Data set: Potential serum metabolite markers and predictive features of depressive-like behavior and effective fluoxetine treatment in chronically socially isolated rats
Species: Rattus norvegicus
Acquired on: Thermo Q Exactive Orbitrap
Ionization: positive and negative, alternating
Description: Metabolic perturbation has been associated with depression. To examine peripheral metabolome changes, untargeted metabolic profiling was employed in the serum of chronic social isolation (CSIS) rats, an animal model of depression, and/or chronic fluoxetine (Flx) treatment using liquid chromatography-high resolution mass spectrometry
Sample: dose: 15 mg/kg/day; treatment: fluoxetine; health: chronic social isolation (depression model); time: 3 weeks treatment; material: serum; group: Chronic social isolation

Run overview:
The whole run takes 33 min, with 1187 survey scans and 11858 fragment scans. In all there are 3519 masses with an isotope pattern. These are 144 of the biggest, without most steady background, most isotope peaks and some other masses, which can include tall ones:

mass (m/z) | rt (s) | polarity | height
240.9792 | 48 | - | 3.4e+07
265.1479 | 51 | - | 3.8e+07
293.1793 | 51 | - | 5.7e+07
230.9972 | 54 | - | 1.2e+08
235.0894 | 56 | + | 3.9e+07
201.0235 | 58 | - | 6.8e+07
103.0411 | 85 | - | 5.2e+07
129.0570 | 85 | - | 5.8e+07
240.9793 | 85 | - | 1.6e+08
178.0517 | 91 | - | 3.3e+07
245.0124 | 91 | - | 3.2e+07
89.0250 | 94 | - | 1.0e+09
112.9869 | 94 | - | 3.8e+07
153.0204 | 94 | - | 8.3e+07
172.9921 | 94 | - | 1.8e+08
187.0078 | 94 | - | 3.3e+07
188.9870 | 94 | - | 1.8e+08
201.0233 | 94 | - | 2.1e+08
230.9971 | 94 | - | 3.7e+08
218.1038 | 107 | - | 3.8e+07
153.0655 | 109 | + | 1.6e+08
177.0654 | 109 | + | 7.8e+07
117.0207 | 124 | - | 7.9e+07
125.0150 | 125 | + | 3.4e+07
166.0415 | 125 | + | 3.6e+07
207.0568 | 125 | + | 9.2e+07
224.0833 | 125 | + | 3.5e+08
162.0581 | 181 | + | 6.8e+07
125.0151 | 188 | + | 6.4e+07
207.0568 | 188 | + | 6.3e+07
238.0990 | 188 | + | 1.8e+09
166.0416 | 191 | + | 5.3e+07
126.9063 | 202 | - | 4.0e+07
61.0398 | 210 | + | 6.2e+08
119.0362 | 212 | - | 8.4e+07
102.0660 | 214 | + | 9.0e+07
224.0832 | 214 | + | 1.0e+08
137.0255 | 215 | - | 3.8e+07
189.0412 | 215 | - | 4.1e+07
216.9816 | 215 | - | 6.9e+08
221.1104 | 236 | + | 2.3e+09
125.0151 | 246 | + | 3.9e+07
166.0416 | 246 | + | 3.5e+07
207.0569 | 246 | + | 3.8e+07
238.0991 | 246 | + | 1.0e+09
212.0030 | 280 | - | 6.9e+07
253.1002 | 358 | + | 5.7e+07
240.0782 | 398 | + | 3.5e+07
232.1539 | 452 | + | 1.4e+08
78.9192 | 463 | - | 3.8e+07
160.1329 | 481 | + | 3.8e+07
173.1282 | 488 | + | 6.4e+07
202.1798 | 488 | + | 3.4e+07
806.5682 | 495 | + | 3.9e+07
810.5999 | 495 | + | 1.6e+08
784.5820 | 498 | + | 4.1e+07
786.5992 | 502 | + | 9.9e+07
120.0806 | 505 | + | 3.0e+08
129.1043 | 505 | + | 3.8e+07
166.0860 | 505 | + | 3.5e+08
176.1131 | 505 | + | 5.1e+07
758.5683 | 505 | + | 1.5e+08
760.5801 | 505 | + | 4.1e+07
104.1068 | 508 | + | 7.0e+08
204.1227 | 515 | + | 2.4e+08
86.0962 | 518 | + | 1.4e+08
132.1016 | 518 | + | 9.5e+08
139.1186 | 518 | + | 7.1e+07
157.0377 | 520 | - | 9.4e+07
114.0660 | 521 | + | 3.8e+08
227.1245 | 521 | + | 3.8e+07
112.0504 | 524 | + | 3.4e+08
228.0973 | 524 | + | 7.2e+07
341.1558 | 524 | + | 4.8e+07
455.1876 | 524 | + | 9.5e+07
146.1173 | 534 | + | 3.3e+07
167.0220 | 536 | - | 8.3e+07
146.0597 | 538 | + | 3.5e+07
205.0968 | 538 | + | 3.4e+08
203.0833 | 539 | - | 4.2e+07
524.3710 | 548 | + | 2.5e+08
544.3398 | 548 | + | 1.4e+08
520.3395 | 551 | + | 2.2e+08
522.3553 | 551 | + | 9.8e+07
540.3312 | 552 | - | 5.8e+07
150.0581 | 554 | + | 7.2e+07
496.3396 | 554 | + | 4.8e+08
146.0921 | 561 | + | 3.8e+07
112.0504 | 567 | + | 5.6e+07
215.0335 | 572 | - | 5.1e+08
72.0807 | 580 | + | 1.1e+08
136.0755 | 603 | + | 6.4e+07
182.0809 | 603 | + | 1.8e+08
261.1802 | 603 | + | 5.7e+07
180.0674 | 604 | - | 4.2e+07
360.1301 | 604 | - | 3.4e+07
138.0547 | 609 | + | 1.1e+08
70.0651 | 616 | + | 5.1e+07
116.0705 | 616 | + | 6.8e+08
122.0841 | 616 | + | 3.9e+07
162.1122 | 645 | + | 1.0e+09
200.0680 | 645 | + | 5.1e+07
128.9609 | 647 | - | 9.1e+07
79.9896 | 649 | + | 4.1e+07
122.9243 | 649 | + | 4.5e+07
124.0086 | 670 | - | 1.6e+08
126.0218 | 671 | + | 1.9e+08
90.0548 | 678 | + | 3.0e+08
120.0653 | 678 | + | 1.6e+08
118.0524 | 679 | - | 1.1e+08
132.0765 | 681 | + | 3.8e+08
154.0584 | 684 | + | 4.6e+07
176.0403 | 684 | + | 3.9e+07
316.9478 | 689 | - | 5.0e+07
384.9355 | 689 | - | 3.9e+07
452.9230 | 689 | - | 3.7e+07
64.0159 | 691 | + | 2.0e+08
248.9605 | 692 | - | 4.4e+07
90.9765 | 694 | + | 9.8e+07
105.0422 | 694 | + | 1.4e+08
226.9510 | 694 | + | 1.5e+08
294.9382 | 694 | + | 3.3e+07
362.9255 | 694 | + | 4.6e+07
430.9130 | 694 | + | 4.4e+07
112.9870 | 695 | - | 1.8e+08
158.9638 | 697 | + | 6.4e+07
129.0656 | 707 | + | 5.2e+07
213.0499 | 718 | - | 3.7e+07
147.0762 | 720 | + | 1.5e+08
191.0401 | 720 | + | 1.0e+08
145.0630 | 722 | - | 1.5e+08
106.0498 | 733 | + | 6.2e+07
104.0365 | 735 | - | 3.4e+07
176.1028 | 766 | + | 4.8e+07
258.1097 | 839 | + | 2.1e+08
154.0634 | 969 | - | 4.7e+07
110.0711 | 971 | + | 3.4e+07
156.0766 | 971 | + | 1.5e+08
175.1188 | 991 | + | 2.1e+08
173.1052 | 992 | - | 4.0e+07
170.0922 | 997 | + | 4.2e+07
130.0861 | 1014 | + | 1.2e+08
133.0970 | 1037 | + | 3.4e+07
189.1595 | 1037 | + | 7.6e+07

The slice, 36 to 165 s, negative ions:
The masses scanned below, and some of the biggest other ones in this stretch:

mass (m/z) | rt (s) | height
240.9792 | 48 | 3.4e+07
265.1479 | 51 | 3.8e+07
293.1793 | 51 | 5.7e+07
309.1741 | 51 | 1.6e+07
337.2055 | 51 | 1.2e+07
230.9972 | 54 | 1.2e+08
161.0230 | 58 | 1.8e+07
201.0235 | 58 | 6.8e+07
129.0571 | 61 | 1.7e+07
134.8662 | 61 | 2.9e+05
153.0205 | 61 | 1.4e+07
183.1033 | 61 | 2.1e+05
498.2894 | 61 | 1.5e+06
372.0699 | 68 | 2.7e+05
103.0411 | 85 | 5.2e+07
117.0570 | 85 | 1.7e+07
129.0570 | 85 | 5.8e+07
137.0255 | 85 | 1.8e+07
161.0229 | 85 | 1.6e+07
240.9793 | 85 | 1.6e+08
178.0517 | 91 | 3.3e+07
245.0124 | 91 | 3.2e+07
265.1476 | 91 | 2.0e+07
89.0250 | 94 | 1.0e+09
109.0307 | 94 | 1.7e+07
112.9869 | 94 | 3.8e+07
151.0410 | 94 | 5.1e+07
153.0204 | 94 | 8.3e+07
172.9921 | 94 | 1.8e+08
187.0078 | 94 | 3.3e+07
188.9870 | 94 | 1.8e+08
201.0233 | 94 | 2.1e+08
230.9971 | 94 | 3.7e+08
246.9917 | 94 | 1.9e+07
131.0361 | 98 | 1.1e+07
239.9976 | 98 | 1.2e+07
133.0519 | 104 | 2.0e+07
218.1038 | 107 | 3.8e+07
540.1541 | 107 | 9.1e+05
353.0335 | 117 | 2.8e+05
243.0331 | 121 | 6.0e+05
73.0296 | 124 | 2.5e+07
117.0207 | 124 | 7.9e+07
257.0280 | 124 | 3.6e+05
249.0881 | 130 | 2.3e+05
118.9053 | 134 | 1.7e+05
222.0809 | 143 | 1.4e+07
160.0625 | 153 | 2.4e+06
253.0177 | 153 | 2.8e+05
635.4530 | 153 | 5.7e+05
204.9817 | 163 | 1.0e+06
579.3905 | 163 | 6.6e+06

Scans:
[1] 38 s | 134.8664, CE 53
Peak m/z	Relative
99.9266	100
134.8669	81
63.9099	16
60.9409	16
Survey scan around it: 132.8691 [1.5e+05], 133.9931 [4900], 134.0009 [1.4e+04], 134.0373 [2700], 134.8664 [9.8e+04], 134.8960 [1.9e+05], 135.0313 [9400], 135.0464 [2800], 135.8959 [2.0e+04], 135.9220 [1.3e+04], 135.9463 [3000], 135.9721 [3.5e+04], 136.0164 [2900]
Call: Likely inorganic or metal-containing ion. A better scan would help confirm this. Estimated probability 0.78. The spectrum may be mixed.

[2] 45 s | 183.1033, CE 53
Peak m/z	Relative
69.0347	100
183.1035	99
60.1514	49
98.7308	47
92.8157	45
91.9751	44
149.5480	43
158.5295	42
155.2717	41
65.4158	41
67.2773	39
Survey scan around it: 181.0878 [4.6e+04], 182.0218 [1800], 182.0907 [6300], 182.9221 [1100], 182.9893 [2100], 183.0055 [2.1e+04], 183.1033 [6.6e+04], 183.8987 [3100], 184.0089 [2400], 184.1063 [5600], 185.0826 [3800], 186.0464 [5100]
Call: Tentative composition C10H15O3-. Some main peaks are unassigned, so the spectrum may be mixed.

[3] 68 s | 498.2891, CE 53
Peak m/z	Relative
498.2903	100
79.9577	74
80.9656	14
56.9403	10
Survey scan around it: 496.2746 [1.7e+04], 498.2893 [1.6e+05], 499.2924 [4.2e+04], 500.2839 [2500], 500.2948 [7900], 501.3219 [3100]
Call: Tentative composition C26H44NO6S-. Estimated probability 0.89.
Candidates for C26H45NO6S [M-H]-, with the chance of each:
CC=CCCC=CCCC=CC(O)C(CS(=O)(=O)O)NC(=O)C(O)CCC=CCCCCCC, p=12%
CC(CCC(=O)C(CN)S(=O)(=O)O)C1CCC2C3C(O)CC4CC(O)CCC4(C)C3CCC12C, p=5%
not listed, p=83%

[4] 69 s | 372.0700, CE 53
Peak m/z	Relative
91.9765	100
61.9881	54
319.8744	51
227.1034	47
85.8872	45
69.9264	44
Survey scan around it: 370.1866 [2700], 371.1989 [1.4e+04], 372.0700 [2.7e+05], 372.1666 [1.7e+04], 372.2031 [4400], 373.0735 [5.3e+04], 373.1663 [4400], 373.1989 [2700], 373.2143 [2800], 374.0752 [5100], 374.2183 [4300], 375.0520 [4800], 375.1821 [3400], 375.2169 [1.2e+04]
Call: Likely inorganic or metal-containing ion. Estimated probability 0.65.

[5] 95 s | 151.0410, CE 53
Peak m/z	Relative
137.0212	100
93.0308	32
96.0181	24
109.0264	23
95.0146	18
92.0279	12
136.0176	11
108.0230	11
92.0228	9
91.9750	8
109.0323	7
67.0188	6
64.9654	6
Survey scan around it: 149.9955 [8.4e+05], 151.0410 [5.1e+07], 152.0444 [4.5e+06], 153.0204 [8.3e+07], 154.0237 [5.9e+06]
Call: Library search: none. No formula scored well.

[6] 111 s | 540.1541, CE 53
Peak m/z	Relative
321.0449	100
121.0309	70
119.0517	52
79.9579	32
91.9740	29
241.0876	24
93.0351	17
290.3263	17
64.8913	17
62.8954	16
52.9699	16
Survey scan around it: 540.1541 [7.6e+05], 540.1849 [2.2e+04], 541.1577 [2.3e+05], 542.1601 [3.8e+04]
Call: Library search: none. No formula scored well.

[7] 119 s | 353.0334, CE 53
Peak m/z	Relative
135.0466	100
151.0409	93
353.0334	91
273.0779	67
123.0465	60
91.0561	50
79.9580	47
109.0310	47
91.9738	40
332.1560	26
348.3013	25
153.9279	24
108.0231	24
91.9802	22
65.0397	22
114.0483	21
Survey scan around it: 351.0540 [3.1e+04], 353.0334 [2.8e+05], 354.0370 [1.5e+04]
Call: Tentative composition C15H13O8S-. Estimated probability 0.55.

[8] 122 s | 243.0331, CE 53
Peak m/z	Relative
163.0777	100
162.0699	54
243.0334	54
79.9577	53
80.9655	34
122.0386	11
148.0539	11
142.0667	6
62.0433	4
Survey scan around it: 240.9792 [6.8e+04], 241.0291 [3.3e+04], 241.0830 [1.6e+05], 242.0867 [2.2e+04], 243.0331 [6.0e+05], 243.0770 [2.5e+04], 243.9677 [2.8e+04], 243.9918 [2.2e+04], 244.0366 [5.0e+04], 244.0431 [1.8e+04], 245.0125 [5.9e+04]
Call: Ion formula C10H11O5S-; adduct and structure open. Estimated probability 0.99.

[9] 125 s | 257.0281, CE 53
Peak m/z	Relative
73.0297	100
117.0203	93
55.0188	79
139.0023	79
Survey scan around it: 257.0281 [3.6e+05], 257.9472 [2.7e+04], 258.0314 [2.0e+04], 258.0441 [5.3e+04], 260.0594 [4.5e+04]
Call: Ion formula C8H10NaO8-; adduct and structure open. This ion alone may not settle the call. Estimated probability 0.91.

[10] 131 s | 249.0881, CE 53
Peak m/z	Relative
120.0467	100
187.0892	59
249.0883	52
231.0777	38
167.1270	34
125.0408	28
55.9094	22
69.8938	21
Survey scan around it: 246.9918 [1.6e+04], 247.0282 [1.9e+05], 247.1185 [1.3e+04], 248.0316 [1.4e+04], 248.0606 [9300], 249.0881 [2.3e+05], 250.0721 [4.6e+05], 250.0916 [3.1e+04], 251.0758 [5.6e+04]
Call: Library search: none. No formula scored well. Mass differences fit H2O to 231.0777, C5H7NO3 to 120.0467.

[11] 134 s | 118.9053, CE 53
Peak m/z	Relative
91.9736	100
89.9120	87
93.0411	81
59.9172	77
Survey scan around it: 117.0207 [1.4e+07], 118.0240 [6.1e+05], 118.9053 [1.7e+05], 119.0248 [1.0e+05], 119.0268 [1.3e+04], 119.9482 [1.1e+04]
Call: Likely inorganic or metal-containing ion. Estimated probability 0.65.

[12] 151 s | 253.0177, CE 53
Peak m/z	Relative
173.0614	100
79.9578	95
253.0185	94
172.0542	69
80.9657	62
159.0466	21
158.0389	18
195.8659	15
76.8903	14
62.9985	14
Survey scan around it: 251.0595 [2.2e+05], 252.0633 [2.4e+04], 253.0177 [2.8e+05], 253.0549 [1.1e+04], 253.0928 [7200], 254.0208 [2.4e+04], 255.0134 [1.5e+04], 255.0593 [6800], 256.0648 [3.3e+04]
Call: Likely formula C11H10O5S ([M-H]-, ion C11H9O5S-). Estimated probability 0.99. Likely class: Naphthalenes.
Candidates for C11H10O5S [M-H]-, with the chance of each:
Cc1cc(OS(=O)(=O)O)c2ccccc2c1O (in silico), p=15%
1,4-dihydroxy-3-methylnaphthalene-2-sulfonic acid, Cc1c(S(=O)(=O)O)c(O)c2ccccc2c1O, p=6%
menadione sulfonic acid, CC1(S(=O)(=O)O)CC(=O)c2ccccc2C1=O, p=4%
(4-hydroxy-2-methylnaphthalen-1-yl) hydrogen sulfate, Cc1cc(O)c2ccccc2c1OS(=O)(=O)O (in silico), p=3%
not listed, p=72%

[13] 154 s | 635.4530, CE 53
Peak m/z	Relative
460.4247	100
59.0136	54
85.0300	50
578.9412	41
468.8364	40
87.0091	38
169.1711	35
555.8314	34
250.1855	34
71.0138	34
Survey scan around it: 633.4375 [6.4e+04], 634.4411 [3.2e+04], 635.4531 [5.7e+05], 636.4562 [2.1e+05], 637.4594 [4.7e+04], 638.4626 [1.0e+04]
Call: Tentative composition C37H63O8-. A better scan would help confirm this.

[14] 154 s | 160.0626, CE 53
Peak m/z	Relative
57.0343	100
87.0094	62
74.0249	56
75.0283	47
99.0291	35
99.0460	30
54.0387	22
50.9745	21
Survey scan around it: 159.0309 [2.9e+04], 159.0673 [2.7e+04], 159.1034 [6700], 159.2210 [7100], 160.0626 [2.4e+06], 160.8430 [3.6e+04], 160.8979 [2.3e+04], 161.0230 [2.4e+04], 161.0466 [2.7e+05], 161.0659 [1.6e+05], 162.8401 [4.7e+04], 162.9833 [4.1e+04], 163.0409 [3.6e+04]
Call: Tentative composition C6H10NO4-. Estimated probability 0.84.
Candidates for C6H11NO4 [M-H]-, with the chance of each:
CC(CC(N)C(=O)O)C(=O)O, p=22%
hydroxybutyrylglycine, O=C(O)CNC(=O)CCCO, p=6%
N-acetyl-threonine, CC(=O)NC(C(=O)O)C(C)O, p=5%
3,5-dihydroxy-4-methyloxolane-2-carboxamide, CC1C(O)OC(C(N)=O)C1O, p=3%
not listed, p=64%

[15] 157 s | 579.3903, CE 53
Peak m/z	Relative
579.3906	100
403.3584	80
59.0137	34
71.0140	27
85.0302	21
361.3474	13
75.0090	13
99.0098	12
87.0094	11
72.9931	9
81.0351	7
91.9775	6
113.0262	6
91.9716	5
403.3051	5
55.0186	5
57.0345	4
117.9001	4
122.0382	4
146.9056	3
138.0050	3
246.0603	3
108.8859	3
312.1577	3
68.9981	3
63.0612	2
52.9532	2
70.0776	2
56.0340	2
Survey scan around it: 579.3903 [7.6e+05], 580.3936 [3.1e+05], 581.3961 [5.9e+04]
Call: Peaks explained: 403.3584 C27H47O2-, 71.0140 C3H3O2-, 59.0137 C2H3O2-. Likely formula C33H56O8 ([M-H]-, ion C33H55O8-). Estimated probability 0.93.
Candidates for C33H56O8 [M-H]-, with the chance of each:
CCCCCCCCCCCCCCCCCCCCCc1cc(O)cc(OC2OC(C(=O)O)C(O)C(O)C2O)c1 (in silico), p=19%
not listed, p=81%

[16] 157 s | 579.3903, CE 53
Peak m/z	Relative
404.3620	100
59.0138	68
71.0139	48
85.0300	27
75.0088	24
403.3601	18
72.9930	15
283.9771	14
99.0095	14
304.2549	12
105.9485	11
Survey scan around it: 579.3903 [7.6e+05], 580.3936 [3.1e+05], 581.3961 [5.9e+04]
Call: Tentative composition C33H55O8-. Estimated probability 0.57.
Candidates for C33H56O8 [M-H]-, with the chance of each:
CCCCCCCCCCCCCCCCCCCCCc1cc(O)cc(OC2OC(C(=O)O)C(O)C(O)C2O)c1 (in silico), p=13%
not listed, p=87%

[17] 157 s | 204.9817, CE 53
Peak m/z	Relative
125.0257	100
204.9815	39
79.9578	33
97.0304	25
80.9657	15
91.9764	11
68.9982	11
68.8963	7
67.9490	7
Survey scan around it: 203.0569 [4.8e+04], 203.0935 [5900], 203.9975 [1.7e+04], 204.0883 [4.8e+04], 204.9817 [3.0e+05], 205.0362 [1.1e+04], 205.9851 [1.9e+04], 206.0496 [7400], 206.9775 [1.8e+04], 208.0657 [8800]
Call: Tentative composition C6H5O6S-. Estimated probability 0.80.

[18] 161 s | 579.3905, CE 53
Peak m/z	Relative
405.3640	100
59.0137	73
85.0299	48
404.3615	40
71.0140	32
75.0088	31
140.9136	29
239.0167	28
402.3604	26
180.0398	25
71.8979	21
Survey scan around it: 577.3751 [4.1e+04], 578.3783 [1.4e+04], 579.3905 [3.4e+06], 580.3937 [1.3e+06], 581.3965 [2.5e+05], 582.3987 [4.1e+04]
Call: Ion formula C33H55O8-; adduct and structure open. A better scan would help confirm this. Some main peaks are unassigned, so the spectrum may be mixed.

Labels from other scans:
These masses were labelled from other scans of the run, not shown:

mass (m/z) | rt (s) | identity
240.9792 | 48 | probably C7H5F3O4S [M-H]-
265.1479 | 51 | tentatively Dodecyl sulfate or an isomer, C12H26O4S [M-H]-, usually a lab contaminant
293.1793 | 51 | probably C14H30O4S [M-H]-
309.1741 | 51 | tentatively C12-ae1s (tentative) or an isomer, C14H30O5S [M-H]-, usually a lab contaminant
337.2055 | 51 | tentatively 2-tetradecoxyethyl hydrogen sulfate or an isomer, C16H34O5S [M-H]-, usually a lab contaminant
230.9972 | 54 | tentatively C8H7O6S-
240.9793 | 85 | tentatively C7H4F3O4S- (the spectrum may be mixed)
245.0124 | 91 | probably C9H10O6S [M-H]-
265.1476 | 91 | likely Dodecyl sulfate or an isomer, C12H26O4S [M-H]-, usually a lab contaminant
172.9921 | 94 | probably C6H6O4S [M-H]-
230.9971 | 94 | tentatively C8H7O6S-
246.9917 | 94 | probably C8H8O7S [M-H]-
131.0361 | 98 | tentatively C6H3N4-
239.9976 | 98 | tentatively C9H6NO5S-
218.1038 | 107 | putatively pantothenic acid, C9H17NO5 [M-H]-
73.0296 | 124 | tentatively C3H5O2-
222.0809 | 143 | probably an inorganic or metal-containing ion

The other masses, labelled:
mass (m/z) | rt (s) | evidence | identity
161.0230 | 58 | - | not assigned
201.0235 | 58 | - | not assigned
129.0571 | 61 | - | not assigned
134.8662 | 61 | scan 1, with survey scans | probably an isotope peak of 132.8691
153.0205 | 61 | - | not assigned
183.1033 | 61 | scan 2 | tentatively C10H15O3- (the spectrum may be mixed)
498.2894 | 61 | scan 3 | tentatively C26H44NO6S-
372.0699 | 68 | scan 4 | probably an inorganic or metal-containing ion
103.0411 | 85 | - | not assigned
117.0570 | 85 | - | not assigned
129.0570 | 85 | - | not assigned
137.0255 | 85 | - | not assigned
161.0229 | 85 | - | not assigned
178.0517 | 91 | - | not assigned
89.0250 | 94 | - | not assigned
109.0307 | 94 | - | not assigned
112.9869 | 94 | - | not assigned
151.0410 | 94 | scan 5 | not assigned
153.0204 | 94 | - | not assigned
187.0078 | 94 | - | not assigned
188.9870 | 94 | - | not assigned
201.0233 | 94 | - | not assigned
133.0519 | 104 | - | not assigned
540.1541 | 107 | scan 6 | not assigned
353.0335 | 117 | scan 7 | tentatively C15H13O8S-
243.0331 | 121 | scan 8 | C10H11O5S-
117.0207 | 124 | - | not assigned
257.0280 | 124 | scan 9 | probably C8H10NaO8-
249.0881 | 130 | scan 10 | not assigned
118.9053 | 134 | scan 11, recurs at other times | probably an inorganic or metal-containing ion (perhaps background, or a peak's tail)
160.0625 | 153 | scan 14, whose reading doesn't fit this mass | not assigned
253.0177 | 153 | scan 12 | probably C11H10O5S [M-H]-
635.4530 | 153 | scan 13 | tentatively C37H63O8-
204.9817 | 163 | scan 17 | tentatively C6H5O6S-
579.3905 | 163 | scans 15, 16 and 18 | probably C33H56O8 [M-H]-